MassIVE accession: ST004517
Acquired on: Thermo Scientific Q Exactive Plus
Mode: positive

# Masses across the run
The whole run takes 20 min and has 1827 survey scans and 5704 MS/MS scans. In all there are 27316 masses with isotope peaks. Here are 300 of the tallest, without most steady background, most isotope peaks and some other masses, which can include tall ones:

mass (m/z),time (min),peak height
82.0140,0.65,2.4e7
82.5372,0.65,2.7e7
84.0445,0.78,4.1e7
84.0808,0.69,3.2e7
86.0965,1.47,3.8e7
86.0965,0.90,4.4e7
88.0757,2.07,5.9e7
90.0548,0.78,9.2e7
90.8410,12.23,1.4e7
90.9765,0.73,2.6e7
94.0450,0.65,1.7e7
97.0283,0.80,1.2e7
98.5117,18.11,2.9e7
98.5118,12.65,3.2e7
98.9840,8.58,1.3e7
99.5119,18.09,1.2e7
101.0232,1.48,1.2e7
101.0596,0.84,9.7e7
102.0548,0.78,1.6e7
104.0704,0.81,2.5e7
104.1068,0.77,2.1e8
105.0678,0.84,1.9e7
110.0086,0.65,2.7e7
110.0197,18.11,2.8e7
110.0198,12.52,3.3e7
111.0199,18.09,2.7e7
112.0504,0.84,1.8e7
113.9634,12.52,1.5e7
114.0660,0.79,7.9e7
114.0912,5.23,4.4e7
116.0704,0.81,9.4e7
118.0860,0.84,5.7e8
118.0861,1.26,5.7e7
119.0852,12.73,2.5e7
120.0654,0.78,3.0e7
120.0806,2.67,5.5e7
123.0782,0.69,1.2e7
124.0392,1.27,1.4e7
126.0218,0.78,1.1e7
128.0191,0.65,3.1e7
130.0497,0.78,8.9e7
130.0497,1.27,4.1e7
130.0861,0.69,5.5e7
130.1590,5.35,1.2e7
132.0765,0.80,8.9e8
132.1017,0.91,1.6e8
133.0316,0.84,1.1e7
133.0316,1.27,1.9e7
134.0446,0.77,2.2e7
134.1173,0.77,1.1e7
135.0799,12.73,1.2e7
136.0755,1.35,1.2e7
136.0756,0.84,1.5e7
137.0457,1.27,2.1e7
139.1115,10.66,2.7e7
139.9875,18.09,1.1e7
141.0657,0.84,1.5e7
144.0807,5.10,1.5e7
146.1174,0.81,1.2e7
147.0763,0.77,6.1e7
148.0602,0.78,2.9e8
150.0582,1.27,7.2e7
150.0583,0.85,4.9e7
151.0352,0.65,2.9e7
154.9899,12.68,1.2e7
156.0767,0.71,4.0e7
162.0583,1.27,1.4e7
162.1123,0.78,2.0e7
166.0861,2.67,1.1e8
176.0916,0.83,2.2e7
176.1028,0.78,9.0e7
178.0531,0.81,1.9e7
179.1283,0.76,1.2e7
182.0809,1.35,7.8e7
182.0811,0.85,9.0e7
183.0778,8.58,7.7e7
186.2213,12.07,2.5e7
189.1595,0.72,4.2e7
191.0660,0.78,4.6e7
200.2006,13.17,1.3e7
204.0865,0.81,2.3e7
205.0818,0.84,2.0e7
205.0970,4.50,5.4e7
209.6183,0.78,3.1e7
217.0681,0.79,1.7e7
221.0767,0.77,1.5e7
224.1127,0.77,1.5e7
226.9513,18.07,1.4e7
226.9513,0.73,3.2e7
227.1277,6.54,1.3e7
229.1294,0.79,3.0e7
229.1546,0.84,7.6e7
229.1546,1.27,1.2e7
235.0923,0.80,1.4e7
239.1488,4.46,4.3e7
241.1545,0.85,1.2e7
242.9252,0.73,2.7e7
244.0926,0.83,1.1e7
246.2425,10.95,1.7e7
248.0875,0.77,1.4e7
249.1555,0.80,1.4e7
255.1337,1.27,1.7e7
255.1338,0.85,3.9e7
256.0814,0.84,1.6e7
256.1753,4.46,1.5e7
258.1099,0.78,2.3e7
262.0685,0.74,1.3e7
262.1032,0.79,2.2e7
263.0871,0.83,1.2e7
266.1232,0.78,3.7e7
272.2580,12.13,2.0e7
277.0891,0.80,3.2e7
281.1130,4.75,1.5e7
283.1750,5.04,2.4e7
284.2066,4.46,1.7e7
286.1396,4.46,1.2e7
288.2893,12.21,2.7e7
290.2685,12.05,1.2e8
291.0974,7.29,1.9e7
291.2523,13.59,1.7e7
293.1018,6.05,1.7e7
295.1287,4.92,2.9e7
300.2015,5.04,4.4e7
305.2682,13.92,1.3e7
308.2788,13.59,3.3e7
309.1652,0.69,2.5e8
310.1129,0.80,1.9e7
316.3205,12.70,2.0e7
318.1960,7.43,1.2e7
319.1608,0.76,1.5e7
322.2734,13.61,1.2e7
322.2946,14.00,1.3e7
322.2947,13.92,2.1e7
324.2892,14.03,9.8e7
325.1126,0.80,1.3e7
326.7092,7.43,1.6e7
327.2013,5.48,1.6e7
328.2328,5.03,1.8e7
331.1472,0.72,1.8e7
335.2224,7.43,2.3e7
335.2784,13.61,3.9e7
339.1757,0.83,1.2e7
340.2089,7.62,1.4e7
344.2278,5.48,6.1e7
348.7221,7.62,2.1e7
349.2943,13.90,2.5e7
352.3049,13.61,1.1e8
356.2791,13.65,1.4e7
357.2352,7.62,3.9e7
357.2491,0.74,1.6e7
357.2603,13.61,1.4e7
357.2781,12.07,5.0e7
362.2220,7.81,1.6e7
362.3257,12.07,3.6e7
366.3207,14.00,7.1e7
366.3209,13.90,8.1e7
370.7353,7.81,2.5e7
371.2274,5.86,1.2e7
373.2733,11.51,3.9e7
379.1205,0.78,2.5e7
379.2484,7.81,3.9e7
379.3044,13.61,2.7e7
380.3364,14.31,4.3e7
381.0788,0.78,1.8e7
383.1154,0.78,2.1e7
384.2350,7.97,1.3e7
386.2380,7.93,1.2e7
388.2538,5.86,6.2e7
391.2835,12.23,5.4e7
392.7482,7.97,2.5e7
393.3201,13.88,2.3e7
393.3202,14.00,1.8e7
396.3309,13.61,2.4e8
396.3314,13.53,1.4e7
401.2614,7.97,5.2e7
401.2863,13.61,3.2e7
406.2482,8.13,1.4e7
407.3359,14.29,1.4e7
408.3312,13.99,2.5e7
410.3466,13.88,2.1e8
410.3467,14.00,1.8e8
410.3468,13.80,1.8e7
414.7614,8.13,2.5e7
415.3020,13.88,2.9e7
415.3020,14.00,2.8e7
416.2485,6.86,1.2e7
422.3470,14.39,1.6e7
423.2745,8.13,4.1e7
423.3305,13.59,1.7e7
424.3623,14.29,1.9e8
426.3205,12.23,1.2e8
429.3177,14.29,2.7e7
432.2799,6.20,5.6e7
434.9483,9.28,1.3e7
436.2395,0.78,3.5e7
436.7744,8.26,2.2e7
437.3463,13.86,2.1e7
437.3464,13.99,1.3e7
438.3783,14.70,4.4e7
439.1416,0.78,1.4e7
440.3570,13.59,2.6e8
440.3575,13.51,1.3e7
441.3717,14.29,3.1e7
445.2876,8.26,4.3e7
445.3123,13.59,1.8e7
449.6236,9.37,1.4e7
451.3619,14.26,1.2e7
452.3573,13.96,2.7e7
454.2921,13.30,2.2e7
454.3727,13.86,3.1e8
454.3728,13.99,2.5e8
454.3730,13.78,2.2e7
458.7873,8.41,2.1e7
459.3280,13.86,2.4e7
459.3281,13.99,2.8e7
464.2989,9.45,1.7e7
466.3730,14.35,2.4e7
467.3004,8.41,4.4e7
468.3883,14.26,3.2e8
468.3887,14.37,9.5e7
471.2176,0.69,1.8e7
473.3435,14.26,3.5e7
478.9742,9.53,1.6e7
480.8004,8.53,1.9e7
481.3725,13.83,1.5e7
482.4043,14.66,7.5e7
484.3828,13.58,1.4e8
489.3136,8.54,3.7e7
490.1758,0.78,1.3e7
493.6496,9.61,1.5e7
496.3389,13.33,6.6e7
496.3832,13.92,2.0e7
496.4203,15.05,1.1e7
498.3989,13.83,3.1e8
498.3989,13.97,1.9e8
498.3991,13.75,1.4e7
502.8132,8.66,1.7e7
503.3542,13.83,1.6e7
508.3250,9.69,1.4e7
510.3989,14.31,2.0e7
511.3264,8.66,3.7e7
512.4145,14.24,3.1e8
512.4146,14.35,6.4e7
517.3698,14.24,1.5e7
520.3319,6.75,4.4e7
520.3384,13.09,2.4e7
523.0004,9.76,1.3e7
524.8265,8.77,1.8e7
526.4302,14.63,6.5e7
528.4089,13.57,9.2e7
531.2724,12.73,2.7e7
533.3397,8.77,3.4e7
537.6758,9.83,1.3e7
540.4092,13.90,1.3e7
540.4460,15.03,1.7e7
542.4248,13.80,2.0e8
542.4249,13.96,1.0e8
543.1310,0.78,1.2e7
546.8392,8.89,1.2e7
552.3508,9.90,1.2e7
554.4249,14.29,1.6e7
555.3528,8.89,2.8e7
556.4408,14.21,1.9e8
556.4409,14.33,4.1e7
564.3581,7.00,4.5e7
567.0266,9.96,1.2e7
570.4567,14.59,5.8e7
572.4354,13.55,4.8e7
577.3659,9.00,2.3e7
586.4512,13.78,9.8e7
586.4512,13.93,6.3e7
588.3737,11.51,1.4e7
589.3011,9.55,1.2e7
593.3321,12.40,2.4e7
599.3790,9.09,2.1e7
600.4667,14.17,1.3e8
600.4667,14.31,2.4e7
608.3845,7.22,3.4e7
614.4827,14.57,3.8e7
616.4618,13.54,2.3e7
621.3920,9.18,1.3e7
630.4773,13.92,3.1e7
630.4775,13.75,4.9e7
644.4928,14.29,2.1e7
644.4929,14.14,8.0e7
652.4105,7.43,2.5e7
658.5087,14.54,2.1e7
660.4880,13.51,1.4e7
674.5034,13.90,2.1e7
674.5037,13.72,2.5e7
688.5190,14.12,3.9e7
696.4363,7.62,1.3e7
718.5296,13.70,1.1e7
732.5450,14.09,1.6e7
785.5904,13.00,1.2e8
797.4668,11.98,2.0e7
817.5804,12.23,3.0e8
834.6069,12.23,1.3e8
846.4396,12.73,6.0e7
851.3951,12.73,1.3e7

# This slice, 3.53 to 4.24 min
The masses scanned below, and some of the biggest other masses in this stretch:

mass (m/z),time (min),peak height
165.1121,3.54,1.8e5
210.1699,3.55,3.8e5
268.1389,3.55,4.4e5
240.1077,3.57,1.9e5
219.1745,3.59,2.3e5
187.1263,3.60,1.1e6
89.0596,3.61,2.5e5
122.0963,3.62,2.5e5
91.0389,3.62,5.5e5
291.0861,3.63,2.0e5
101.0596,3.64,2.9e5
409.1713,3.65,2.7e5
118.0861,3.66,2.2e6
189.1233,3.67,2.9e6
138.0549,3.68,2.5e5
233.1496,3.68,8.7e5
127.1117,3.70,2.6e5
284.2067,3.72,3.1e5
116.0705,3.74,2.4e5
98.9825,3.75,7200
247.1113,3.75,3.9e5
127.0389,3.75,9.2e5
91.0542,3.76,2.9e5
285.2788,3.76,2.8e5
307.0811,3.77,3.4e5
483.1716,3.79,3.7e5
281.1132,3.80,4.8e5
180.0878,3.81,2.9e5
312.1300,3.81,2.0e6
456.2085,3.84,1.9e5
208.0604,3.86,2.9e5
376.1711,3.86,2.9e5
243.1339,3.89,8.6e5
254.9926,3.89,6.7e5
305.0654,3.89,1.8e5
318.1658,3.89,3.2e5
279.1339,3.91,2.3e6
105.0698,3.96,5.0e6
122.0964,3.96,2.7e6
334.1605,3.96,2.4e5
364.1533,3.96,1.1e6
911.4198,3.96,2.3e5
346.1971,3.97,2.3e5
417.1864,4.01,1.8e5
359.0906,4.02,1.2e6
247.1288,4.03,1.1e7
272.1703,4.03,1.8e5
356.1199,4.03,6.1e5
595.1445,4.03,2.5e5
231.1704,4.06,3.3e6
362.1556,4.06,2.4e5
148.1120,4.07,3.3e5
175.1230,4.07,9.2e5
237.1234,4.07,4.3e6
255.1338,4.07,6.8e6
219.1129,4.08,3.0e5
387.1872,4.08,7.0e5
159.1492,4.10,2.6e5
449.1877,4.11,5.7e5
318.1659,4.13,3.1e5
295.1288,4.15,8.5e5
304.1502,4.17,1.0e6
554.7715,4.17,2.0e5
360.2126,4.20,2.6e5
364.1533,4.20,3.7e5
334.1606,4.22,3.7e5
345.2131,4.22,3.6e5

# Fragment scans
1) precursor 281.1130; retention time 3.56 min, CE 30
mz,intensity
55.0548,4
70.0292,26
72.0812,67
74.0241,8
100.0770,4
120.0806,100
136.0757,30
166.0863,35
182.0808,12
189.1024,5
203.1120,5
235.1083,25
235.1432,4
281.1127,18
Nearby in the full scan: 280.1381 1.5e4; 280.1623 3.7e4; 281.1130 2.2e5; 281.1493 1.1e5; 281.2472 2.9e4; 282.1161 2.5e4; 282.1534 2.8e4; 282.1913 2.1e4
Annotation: [M+H]+ of C13H16N2O5; probably Asp-Phe, NC(CC(=O)O)C(=O)NC(Cc1ccccc1)C(=O)O or a near isomer.
Annotated peaks: 281.1127 precursor | 235.1083 C12H15N2O3+ loss of CH2O2 | 189.1024 C11H13N2O+ loss of C2H4O4 | 182.0808 C9H12NO3+ loss of C4H5NO2 | 166.0863 C9H12NO2+ loss of C4H5NO3 | 136.0757 C8H10NO+ loss of C5H7NO4 | 120.0806 C8H10N+ loss of C5H7NO5 | 74.0241 C2H4NO2+ | 72.0812 C4H10N+ | 70.0292 C3H4NO+ | 55.0548 C4H7+

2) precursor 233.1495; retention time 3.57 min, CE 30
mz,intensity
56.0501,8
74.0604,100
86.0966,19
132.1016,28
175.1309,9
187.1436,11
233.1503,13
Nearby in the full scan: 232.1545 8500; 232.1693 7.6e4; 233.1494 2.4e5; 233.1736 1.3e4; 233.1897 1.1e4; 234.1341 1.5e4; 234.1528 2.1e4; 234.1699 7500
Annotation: Likely formula C10H20N2O4 ([M+H]+, ion C10H21N2O4+).
Annotated peaks: 233.1503 precursor | 187.1436 C9H19N2O2+ loss of CH2O2 | 132.1016 C6H14NO2+ loss of C4H7NO2 | 86.0966 C5H12N+ loss of C5H9NO4 | 74.0604 C3H8NO+ loss of C7H13NO3 | 56.0501 C3H6N+ loss of C7H15NO4

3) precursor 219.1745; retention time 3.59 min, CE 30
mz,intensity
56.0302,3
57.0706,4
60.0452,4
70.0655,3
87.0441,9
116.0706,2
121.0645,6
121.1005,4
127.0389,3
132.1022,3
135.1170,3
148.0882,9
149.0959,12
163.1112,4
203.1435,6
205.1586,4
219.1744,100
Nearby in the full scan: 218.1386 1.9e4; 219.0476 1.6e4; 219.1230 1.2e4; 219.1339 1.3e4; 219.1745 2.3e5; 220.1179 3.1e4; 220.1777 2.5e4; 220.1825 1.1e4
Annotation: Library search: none. No formula scored well. Mass differences fit C4H8 to 163.1112. Low-mass fragments fit 149.0959 C10H13O+, 135.1170 C10H15+, 121.1005 C9H13+, 121.0645 C8H9O+.

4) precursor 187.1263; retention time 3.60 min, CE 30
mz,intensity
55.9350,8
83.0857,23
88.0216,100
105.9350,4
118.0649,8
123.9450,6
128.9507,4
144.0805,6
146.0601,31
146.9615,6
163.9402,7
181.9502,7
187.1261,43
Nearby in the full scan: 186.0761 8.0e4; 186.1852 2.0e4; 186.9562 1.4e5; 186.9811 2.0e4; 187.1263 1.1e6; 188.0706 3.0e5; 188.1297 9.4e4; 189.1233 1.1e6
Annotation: [M+H]+ of C9H18N2S; a weak lead is 3-cyclohexyl-1,1-dimethylthiourea, CN(C)C(=S)NC1CCCCC1 or something close to it.
Annotated peaks: 187.1261 precursor | 88.0216 C3H6NS+ loss of C6H13N | 83.0857 C6H11+ loss of C3H8N2S
Candidates for C9H18N2S [M+H]+, with the chance of each: 3-cyclohexyl-1,1-dimethylthiourea, CN(C)C(=S)NC1CCCCC1: 34% | something else: 66%

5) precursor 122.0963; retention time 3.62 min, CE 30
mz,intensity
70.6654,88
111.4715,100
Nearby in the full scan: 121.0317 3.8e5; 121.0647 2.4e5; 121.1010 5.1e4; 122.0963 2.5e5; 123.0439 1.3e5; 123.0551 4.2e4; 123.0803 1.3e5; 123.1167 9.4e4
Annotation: Ion formula probably C8H12N+. This scan alone may not settle the call. Much of the strong signal is not assigned to this ion.

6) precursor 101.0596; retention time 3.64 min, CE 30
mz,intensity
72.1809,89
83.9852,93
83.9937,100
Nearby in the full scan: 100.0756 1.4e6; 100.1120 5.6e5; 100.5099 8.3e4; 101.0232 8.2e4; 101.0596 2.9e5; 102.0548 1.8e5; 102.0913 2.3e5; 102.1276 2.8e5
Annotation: Ion formula probably C5H9O2+. This scan alone may not settle the call. Much of the strong signal is not assigned to this ion. The spectrum may be mixed.

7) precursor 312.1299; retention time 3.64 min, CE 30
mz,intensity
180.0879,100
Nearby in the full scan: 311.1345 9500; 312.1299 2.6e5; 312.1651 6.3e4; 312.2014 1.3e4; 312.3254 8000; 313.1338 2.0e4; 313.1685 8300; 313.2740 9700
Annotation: Likely formula C12H17N5O5 ([M+H]+, ion C12H18N5O5+).
Annotated peaks: 180.0879 C7H10N5O+ loss of C5H8O4
Candidates for C12H17N5O5 [M+H]+, with the chance of each: N2,N2-Dimethylguanosine, CN(C)c1nc2c(ncn2C2OC(CO)C(O)C2O)c(=O)[nH]1: 23% | CCNc1nc2c(=O)[nH]cnc2n1C1OC(CO)C(O)C1O: 4% | something else: 73%

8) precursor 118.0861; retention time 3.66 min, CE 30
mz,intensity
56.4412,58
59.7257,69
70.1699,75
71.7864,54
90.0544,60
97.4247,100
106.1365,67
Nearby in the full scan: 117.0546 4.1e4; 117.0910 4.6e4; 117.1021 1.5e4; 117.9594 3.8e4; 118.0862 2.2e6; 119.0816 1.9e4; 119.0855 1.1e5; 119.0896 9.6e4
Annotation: Ion formula probably C5H12NO2+. This scan alone may not settle the call. Much of the strong signal is not assigned to this ion.

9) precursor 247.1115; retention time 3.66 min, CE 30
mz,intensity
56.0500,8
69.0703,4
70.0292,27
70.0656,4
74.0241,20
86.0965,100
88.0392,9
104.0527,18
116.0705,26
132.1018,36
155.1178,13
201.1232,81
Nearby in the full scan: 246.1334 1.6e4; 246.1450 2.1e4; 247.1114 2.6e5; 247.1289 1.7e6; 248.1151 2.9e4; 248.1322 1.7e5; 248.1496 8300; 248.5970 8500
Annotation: Ion formula probably C10H19N2O3S+. Class: Carboxylic acids and derivatives. The spectrum may be mixed.
Annotated peaks: 201.1232 C9H17N2O3+ loss of CH2S | 155.1178 C8H15N2O+ loss of C2H4O2S | 132.1018 C6H14NO2+ loss of C4H5NOS | 116.0705 C5H10NO2+ loss of C5H9NOS | 104.0527 C4H10NS+ loss of C6H9NO3 | 88.0392 C3H6NO2+ loss of C7H13NOS | 86.0965 C5H12N+ loss of C5H7NO3S | 74.0241 C2H4NO2+ loss of C8H15NOS | 70.0656 C4H8N+ loss of C6H11NO3S | 70.0292 C3H4NO+ loss of C7H15NO2S | 69.0703 C5H9+ loss of C5H10N2O3S | 56.0500 C3H6N+ loss of C7H13NO3S
Candidates for C10H18N2O3S [M+H]+, with the chance of each: Prolyl-Methionine, CSCCC(NC(=O)C1CCCN1)C(=O)O: 12% | something else: 88%

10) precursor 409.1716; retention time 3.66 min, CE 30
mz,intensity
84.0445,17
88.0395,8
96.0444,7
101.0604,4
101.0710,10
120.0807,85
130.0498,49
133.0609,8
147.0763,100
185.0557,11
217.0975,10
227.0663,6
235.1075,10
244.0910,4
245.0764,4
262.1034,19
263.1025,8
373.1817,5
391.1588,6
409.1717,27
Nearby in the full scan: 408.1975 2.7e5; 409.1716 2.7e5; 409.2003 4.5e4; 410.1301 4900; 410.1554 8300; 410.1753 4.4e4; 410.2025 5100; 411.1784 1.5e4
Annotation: Likely formula C18H24N4O7 ([M+H]+, ion C18H25N4O7+). Class: Polypeptides.
Annotated peaks: 409.1717 precursor | 263.1025 C13H15N2O4+ loss of C5H10N2O3 | 262.1034 C9H16N3O6+ loss of C9H9NO | 245.0764 C9H13N2O6+ loss of C9H12N2O | 235.1075 C12H15N2O3+ loss of C6H10N2O4 | 227.0663 C9H11N2O5+ loss of C9H14N2O2 | 217.0975 C12H13N2O2+ loss of C6H12N2O5 | 185.0557 C7H9N2O4+ | 147.0763 C5H11N2O3+ | 133.0609 C4H9N2O3+ | 130.0498 C5H8NO3+ | 120.0807 C8H10N+ | 101.0710 C4H9N2O+ | 101.0604 C5H9O2+ | 96.0444 C5H6NO+ | 88.0395 C3H6NO2+ | 84.0445 C4H6NO+
Candidates for C18H24N4O7 [M+H]+, with the chance of each: Phe-Asp-Gln, NC(=O)CCC(NC(=O)C(CC(=O)O)NC(=O)C(N)Cc1ccccc1)C(=O)O: 56% | something else: 44%

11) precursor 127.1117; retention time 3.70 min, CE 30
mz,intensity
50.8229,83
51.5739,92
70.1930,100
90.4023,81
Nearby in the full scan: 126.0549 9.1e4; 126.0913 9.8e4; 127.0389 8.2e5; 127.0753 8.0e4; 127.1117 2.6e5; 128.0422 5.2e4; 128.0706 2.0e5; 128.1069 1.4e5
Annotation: Ion formula probably C8H15O+. Another ion of the same compound would help confirm this. Much of the strong signal is not assigned to this ion. The spectrum may be mixed.

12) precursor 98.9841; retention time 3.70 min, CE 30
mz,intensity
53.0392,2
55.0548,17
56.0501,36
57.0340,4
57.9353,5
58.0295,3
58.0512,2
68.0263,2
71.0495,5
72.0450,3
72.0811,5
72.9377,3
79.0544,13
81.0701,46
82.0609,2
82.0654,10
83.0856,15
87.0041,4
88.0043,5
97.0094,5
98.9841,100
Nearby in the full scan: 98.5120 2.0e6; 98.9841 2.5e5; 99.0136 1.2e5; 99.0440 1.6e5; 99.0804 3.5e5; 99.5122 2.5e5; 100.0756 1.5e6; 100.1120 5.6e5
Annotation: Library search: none. No formula scored well. The spectrum may be mixed.

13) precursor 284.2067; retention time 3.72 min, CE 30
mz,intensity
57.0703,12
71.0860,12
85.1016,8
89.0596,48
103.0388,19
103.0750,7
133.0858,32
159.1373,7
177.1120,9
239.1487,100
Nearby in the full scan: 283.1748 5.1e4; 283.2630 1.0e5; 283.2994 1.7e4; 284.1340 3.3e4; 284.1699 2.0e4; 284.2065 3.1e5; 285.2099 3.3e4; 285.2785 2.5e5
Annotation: Tentatively 3,6,9,12,15-Pentaoxaheptadecan-1-ol, CCOCCOCCOCCOCCOCCO (C12H26O6, [M+NH4]+). Class: Organooxygen compounds.
Annotated peaks: 239.1487 C10H23O6+ loss of C2H7N | 159.1373 C9H19O2+ | 103.0750 C5H11O2+ | 103.0388 C4H7O3+ | 89.0596 C4H9O2+ | 85.1016 C6H13+ | 71.0860 C5H11+ | 57.0703 C4H9+
Candidates for C12H26O6 [M+NH4]+, with the chance of each: 3,6,9,12,15-Pentaoxaheptadecan-1-ol, CCOCCOCCOCCOCCOCCO: 51% | something else: 49%

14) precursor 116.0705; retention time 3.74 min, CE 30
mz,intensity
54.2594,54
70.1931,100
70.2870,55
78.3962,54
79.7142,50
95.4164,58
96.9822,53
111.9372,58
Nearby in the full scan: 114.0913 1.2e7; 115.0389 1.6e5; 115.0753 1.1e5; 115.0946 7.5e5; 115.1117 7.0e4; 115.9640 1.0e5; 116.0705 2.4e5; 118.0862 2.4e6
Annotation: Ion formula probably C5H10NO2+. This scan alone may not settle the call. Much of the strong signal is not assigned to this ion. The spectrum may be mixed.

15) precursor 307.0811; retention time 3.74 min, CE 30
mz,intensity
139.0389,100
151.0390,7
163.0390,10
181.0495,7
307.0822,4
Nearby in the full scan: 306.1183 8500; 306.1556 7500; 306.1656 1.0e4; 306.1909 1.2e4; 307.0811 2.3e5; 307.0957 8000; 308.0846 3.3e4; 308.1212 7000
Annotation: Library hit: Epigallocatechin; C15H14O7; [M+H]+; Oc1cc(O)c2c(c1)OC(c1cc(O)c(O)c(O)c1)C(O)C2.
Annotated peaks: 307.0822 precursor | 181.0495 C9H9O4+ (piece *C1Oc2cc(O)cc(O)c2CC1O) | 163.0390 C9H7O3+ loss of C6H8O4 | 151.0390 C8H7O3+ loss of C7H8O4 | 139.0389 C7H7O3+ loss of C8H8O4

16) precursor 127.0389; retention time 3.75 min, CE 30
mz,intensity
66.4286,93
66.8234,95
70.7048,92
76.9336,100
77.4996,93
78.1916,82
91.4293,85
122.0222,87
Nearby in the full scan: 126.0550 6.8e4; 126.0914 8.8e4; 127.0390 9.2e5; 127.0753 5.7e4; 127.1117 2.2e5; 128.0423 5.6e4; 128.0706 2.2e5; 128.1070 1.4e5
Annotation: Ion formula C6H7O3+; adduct and structure open. Another ion of the same compound would help confirm this. Much of the strong signal is not assigned to this ion.

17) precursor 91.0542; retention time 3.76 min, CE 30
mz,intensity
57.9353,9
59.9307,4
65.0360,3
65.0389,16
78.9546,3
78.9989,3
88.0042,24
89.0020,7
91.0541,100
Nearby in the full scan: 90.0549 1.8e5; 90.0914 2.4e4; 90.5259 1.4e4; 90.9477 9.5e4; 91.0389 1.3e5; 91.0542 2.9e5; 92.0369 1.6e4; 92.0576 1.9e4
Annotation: Ion formula probably C7H7+. This scan alone may not settle the call.

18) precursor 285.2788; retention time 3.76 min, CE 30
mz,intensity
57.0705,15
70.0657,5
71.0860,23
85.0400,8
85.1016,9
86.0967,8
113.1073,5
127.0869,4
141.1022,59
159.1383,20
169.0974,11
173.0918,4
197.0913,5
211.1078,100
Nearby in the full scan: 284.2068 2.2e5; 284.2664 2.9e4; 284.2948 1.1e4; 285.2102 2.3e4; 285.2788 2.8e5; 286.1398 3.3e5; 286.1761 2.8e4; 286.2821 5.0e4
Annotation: Ion formula probably C18H37O2+. Much of the strong signal is not assigned to this ion.

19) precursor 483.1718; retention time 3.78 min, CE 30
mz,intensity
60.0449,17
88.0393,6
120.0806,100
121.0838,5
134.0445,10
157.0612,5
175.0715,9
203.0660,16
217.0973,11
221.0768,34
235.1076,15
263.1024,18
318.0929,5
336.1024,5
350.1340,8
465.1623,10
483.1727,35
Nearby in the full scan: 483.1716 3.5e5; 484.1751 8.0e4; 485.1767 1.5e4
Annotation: Likely formula C20H26N4O10 ([M+H]+, ion C20H27N4O10+).
Annotated peaks: 483.1727 precursor | 465.1623 C20H25N4O9+ loss of H2O | 350.1340 C16H20N3O6+ loss of C4H7NO4 | 336.1024 C11H18N3O9+ loss of C9H9NO | 318.0929 C11H16N3O8+ loss of C9H11NO2 | 263.1024 C13H15N2O4+ | 235.1076 C12H15N2O3+ | 221.0768 C7H13N2O6+ | 217.0973 C12H13N2O2+ | 203.0660 C7H11N2O5+ | 175.0715 C6H11N2O4+ | 157.0612 C6H9N2O3+ | 134.0445 C4H8NO4+ | 120.0806 C8H10N+ | 88.0393 C3H6NO2+ | 60.0449 C2H6NO+
Candidates for C20H26N4O10 [M+H]+, with the chance of each: NC(Cc1ccccc1)C(=O)NC(CC(=O)O)C(=O)NC(CO)C(=O)NC(CC(=O)O)C(=O)O (in silico): 17% | something else: 83%

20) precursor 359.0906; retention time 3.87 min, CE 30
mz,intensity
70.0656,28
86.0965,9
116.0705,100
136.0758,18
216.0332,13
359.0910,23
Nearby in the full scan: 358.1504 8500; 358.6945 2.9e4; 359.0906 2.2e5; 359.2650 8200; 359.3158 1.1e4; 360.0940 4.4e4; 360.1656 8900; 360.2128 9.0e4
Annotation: Likely formula C14H18N2O7S ([M+H]+, ion C14H19N2O7S+).
Annotated peaks: 359.0910 precursor | 216.0332 C8H10NO4S+ loss of C6H9NO3 | 136.0758 C8H10NO+ | 116.0705 C5H10NO2+ | 86.0965 C5H12N+ | 70.0656 C4H8N+
Candidates for C14H18N2O7S [M+H]+, with the chance of each: NC(Cc1ccc(OS(=O)(=O)O)cc1)C(=O)N1CCCC1C(=O)O (in silico): 21% | something else: 79%

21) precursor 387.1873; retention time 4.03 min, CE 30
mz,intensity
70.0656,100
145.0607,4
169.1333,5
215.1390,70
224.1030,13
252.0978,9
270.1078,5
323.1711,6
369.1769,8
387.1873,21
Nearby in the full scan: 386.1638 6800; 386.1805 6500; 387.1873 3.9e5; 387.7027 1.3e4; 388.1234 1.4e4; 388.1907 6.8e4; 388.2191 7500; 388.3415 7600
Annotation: Likely formula C16H26N4O7 ([M+H]+, ion C16H27N4O7+). Class: Polypeptides.
Annotated peaks: 387.1873 precursor | 369.1769 C16H25N4O6+ loss of H2O | 323.1711 C15H23N4O4+ loss of CH2O2 + H2O | 270.1078 C11H16N3O5+ loss of C5H11NO2 | 252.0978 C11H14N3O4+ loss of C5H13NO3 | 224.1030 C10H14N3O3+ loss of C6H13NO4 | 215.1390 C10H19N2O3+ loss of C6H8N2O4 | 169.1333 C9H17N2O+ | 145.0607 C5H9N2O3+ | 70.0656 C4H8N+
Candidates for C16H26N4O7 [M+H]+, with the chance of each: CC(C)C(NC(=O)C1CCCN1C(=O)CNC(=O)C(N)CC(=O)O)C(=O)O (in silico): 19% | something else: 81%

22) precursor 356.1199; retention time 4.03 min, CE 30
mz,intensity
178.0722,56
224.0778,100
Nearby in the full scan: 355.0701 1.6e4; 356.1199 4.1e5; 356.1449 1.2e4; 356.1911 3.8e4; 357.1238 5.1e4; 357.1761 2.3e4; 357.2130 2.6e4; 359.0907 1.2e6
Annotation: Likely formula C13H17N5O7 ([M+H]+, ion C13H18N5O7+).
Annotated peaks: 224.0778 C8H10N5O3+ loss of C5H8O4 | 178.0722 C7H8N5O+ loss of C6H10O6
Candidates for C13H17N5O7 [M+H]+, with the chance of each: CC(Nc1nc(O)c2ncn(C3OC(CO)C(O)C3O)c2n1)C(=O)O: 41% | CC(C(=O)O)C12N=CN(C3OC(CO)C(O)C3O)C1=NC(=N)NC2=O: 4% | something else: 55%

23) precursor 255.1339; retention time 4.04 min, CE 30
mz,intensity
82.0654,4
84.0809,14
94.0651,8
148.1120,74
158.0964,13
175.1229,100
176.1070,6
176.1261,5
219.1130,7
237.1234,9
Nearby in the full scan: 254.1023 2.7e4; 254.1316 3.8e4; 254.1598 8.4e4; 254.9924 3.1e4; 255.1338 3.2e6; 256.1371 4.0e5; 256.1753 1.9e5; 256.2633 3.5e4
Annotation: [M+H]+ of C12H18N2O4, probably pyrraline, NC(CCCCn1c(C=O)ccc1CO)C(=O)O.
Annotated peaks: 237.1234 C12H17N2O3+ loss of H2O | 219.1130 C12H15N2O2+ loss of 2 H2O | 176.1070 C11H14NO+ loss of CH5NO3 | 175.1229 C11H15N2+ loss of CH4O4 | 158.0964 C11H12N+ | 148.1120 C10H14N+ loss of C2H5NO4 | 94.0651 C6H8N+ loss of C6H11NO4 | 84.0809 C5H10N+ loss of C7H9NO4 | 82.0654 C5H8N+ loss of C7H11NO4
Candidates for C12H18N2O4 [M+H]+, with the chance of each: pyrraline, NC(CCCCn1c(C=O)ccc1CO)C(=O)O: 70% | NC(CCCCc1cc(CO)[nH]c1C=O)C(=O)O: 4% | something else: 26%

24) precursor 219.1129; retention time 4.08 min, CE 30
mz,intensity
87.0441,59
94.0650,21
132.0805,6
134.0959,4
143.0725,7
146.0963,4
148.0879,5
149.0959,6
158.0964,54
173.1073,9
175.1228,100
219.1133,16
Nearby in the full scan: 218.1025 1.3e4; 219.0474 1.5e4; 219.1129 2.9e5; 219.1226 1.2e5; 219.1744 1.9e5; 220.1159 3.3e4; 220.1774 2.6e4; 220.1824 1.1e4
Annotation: Elutes with scan 23, and the two masses fit one molecule, C12H18N2O4, as [M+H]+ there and [M+H-2H2O]+ here. So this ion is probably C12H15N2O2+.
Annotated peaks: 219.1133 precursor | 175.1228 C11H15N2+ loss of CO2 | 173.1073 C11H13N2+ loss of CH2O2 | 158.0964 C11H12N+ loss of CH3NO2 | 149.0959 C10H13O+ loss of C2H2N2O | 146.0963 C10H12N+ loss of C2H3NO2 | 134.0959 C9H12N+ loss of C3H3NO2 | 132.0805 C9H10N+ loss of C3H5NO2 | 94.0650 C6H8N+ loss of C6H7NO2 | 87.0441 C4H7O2+ loss of C8H8N2

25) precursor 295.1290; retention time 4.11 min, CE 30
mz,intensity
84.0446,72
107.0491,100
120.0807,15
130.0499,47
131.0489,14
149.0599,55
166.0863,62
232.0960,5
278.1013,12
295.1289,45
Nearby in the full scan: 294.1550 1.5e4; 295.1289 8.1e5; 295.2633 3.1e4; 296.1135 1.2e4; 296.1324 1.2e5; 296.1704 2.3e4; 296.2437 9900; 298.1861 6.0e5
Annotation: Likely formula C14H18N2O5 ([M+H]+, ion C14H19N2O5+).
Annotated peaks: 295.1289 precursor | 278.1013 C14H16NO5+ loss of NH3 | 232.0960 C13H14NO3+ loss of CH5NO2 | 166.0863 C9H12NO2+ loss of C5H7NO3 | 149.0599 C9H9O2+ loss of C5H10N2O3 | 131.0489 C9H7O+ loss of C5H12N2O4 | 130.0499 C5H8NO3+ loss of C9H11NO2 | 120.0807 C8H10N+ loss of C6H9NO5 | 107.0491 C7H7O+ loss of C7H12N2O4 | 84.0446 C4H6NO+
Candidates for C14H18N2O5 [M+H]+, with the chance of each: NC(CCC(=O)NC(CC(=O)O)c1ccccc1)C(=O)O: 62% | Glutamylphenylalanine, NC(CCC(=O)NC(Cc1ccccc1)C(=O)O)C(=O)O: 8% | something else: 30%

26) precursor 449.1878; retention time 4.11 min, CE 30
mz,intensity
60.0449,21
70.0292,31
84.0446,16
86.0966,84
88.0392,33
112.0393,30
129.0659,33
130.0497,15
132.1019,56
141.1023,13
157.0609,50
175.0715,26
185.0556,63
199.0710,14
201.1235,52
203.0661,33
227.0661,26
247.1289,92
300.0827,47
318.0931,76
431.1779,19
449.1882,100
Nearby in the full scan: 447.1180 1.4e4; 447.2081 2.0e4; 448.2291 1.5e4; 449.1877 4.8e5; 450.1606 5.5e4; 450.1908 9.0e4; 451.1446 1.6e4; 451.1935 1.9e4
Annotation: Likely formula C17H28N4O10 ([M+H]+, ion C17H29N4O10+).
Annotated peaks: 449.1882 precursor | 431.1779 C17H27N4O9+ loss of H2O | 318.0931 C11H16N3O8+ loss of C6H13NO2 | 300.0827 C11H14N3O7+ loss of C6H15NO3 | 247.1289 C10H19N2O5+ | 227.0661 C9H11N2O5+ | 203.0661 C7H11N2O5+ | 201.1235 C9H17N2O3+ | 199.0710 C8H11N2O4+ | 185.0556 C7H9N2O4+ | 175.0715 C6H11N2O4+ | 157.0609 C6H9N2O3+ | 141.1023 C7H13N2O+ | 132.1019 C6H14NO2+ | 130.0497 C5H8NO3+ | 129.0659 C5H9N2O2+ | 112.0393 C5H6NO2+ | 88.0392 C3H6NO2+ | 86.0966 C5H12N+ | 84.0446 C4H6NO+ | 70.0292 C3H4NO+ | 60.0449 C2H6NO+

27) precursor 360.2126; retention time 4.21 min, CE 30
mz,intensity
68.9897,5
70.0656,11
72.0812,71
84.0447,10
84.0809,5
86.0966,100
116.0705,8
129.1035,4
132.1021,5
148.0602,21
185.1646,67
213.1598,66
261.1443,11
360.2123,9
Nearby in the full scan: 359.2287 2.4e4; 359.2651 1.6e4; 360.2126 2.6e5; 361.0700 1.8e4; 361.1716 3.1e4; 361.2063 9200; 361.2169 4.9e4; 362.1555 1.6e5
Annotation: Likely formula C16H29N3O6 ([M+H]+, ion C16H30N3O6+).
Annotated peaks: 360.2123 precursor | 261.1443 C11H21N2O5+ loss of C5H9NO | 213.1598 C11H21N2O2+ loss of C5H9NO4 | 185.1646 C10H21N2O+ loss of C6H9NO5 | 148.0602 C5H10NO4+ | 132.1021 C6H14NO2+ | 116.0705 C5H10NO2+ | 86.0966 C5H12N+ | 84.0809 C5H10N+ | 84.0447 C4H6NO+ | 72.0812 C4H10N+ | 70.0656 C4H8N+
Candidates for C16H29N3O6 [M+H]+, with the chance of each: Val-Ile-Glu, CCC(C)C(NC(=O)C(N)C(C)C)C(=O)NC(CCC(=O)O)C(=O)O: 6% | Leu-Val-Glu, CC(C)CC(N)C(=O)NC(C(=O)NC(CCC(=O)O)C(=O)O)C(C)C: 4% | Ile-Val-Glu, CCC(C)C(N)C(=O)NC(C(=O)NC(CCC(=O)O)C(=O)O)C(C)C: 4% | something else: 86%

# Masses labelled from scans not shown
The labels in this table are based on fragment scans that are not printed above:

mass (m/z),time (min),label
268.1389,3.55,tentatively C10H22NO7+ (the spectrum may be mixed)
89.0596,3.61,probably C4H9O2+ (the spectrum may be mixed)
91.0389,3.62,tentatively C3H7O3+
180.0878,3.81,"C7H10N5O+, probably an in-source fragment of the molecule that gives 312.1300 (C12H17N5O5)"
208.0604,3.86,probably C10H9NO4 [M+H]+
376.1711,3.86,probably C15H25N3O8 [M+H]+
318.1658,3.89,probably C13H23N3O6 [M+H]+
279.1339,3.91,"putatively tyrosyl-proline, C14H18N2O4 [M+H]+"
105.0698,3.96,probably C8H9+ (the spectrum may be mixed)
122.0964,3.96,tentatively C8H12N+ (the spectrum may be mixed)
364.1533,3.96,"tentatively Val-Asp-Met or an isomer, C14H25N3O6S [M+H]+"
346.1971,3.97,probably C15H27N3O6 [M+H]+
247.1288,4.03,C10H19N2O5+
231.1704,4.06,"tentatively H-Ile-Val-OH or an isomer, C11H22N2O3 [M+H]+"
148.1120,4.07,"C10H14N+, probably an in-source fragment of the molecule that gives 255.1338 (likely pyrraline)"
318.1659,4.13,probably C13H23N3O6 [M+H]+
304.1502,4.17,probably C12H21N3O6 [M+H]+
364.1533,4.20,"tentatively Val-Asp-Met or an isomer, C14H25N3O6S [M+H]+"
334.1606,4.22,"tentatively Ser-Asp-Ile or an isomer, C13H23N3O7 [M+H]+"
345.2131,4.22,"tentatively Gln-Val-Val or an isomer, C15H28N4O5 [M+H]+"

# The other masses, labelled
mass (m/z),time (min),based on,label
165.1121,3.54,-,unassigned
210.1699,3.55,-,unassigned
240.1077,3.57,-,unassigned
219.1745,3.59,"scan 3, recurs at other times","unassigned (perhaps background, or a peak's tail)"
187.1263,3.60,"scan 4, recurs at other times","tentatively 3-cyclohexyl-1,1-dimethylthiourea or an isomer, C9H18N2S [M+H]+ (perhaps background, or a peak's tail)"
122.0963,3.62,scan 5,tentatively C8H12N+ (the spectrum may be mixed)
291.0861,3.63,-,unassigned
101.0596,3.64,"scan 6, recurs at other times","tentatively C5H9O2+ (the spectrum may be mixed) (perhaps background, or a peak's tail)"
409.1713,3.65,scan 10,probably C18H24N4O7 [M+H]+
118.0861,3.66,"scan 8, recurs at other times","tentatively C5H12NO2+ (the spectrum may be mixed) (perhaps background, or a peak's tail)"
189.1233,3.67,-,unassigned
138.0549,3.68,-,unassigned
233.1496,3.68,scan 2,probably C10H20N2O4 [M+H]+
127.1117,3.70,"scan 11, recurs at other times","tentatively C8H15O+ (the spectrum may be mixed) (perhaps background, or a peak's tail)"
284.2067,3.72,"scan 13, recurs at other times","tentatively 3,6,9,12,15-Pentaoxaheptadecan-1-ol, C12H26O6 [M+NH4]+, usually a lab contaminant (perhaps background, or a peak's tail)"
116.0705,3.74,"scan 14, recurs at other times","tentatively C5H10NO2+ (the spectrum may be mixed) (perhaps background, or a peak's tail)"
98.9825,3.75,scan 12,unassigned
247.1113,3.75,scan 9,tentatively C10H19N2O3S+ (the spectrum may be mixed)
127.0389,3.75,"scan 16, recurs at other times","probably C6H7O3+ (the spectrum may be mixed) (perhaps background, or a peak's tail)"
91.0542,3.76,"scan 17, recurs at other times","tentatively C7H7+ (perhaps background, or a peak's tail)"
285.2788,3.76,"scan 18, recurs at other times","tentatively C18H37O2+ (the spectrum may be mixed) (perhaps background, or a peak's tail)"
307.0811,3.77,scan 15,"putatively Epigallocatechin, C15H14O7 [M+H]+"
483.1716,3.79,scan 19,probably C20H26N4O10 [M+H]+
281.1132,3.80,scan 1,"likely Asp-Phe or an isomer, C13H16N2O5 [M+H]+"
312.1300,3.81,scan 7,probably C12H17N5O5 [M+H]+
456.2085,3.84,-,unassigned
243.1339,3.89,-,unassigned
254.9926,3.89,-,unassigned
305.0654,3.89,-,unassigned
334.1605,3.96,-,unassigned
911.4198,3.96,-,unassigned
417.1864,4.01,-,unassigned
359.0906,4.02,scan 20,probably C14H18N2O7S [M+H]+
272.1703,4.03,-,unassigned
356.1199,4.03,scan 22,probably C13H17N5O7 [M+H]+
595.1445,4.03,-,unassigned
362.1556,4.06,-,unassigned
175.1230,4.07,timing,probably an in-source fragment of the molecule that gives 255.1338 (likely pyrraline)
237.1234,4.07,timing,probably [M+H-H2O]+ of the molecule that gives 255.1338 (likely pyrraline)
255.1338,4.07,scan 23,"likely pyrraline, C12H18N2O4 [M+H]+"
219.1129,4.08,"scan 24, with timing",probably [M+H-2H2O]+ of the molecule that gives 255.1338 (likely pyrraline)
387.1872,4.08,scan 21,probably C16H26N4O7 [M+H]+
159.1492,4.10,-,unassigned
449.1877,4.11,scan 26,probably C17H28N4O10 [M+H]+
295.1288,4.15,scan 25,probably C14H18N2O5 [M+H]+
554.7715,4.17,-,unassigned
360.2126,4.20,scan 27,probably C16H29N3O6 [M+H]+

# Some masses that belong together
- At 3.81 min, 2 masses probably come from one molecule, C12H17N5O5: 312.1300 [M+H]+ and 180.0878 fragment.
- At 4.07 min, 5 masses probably come from one molecule, likely pyrraline (C12H18N2O4): 255.1338 [M+H]+, 237.1234 [M+H-H2O]+, 219.1129 [M+H-2H2O]+, 148.1120 fragment and 175.1230 fragment.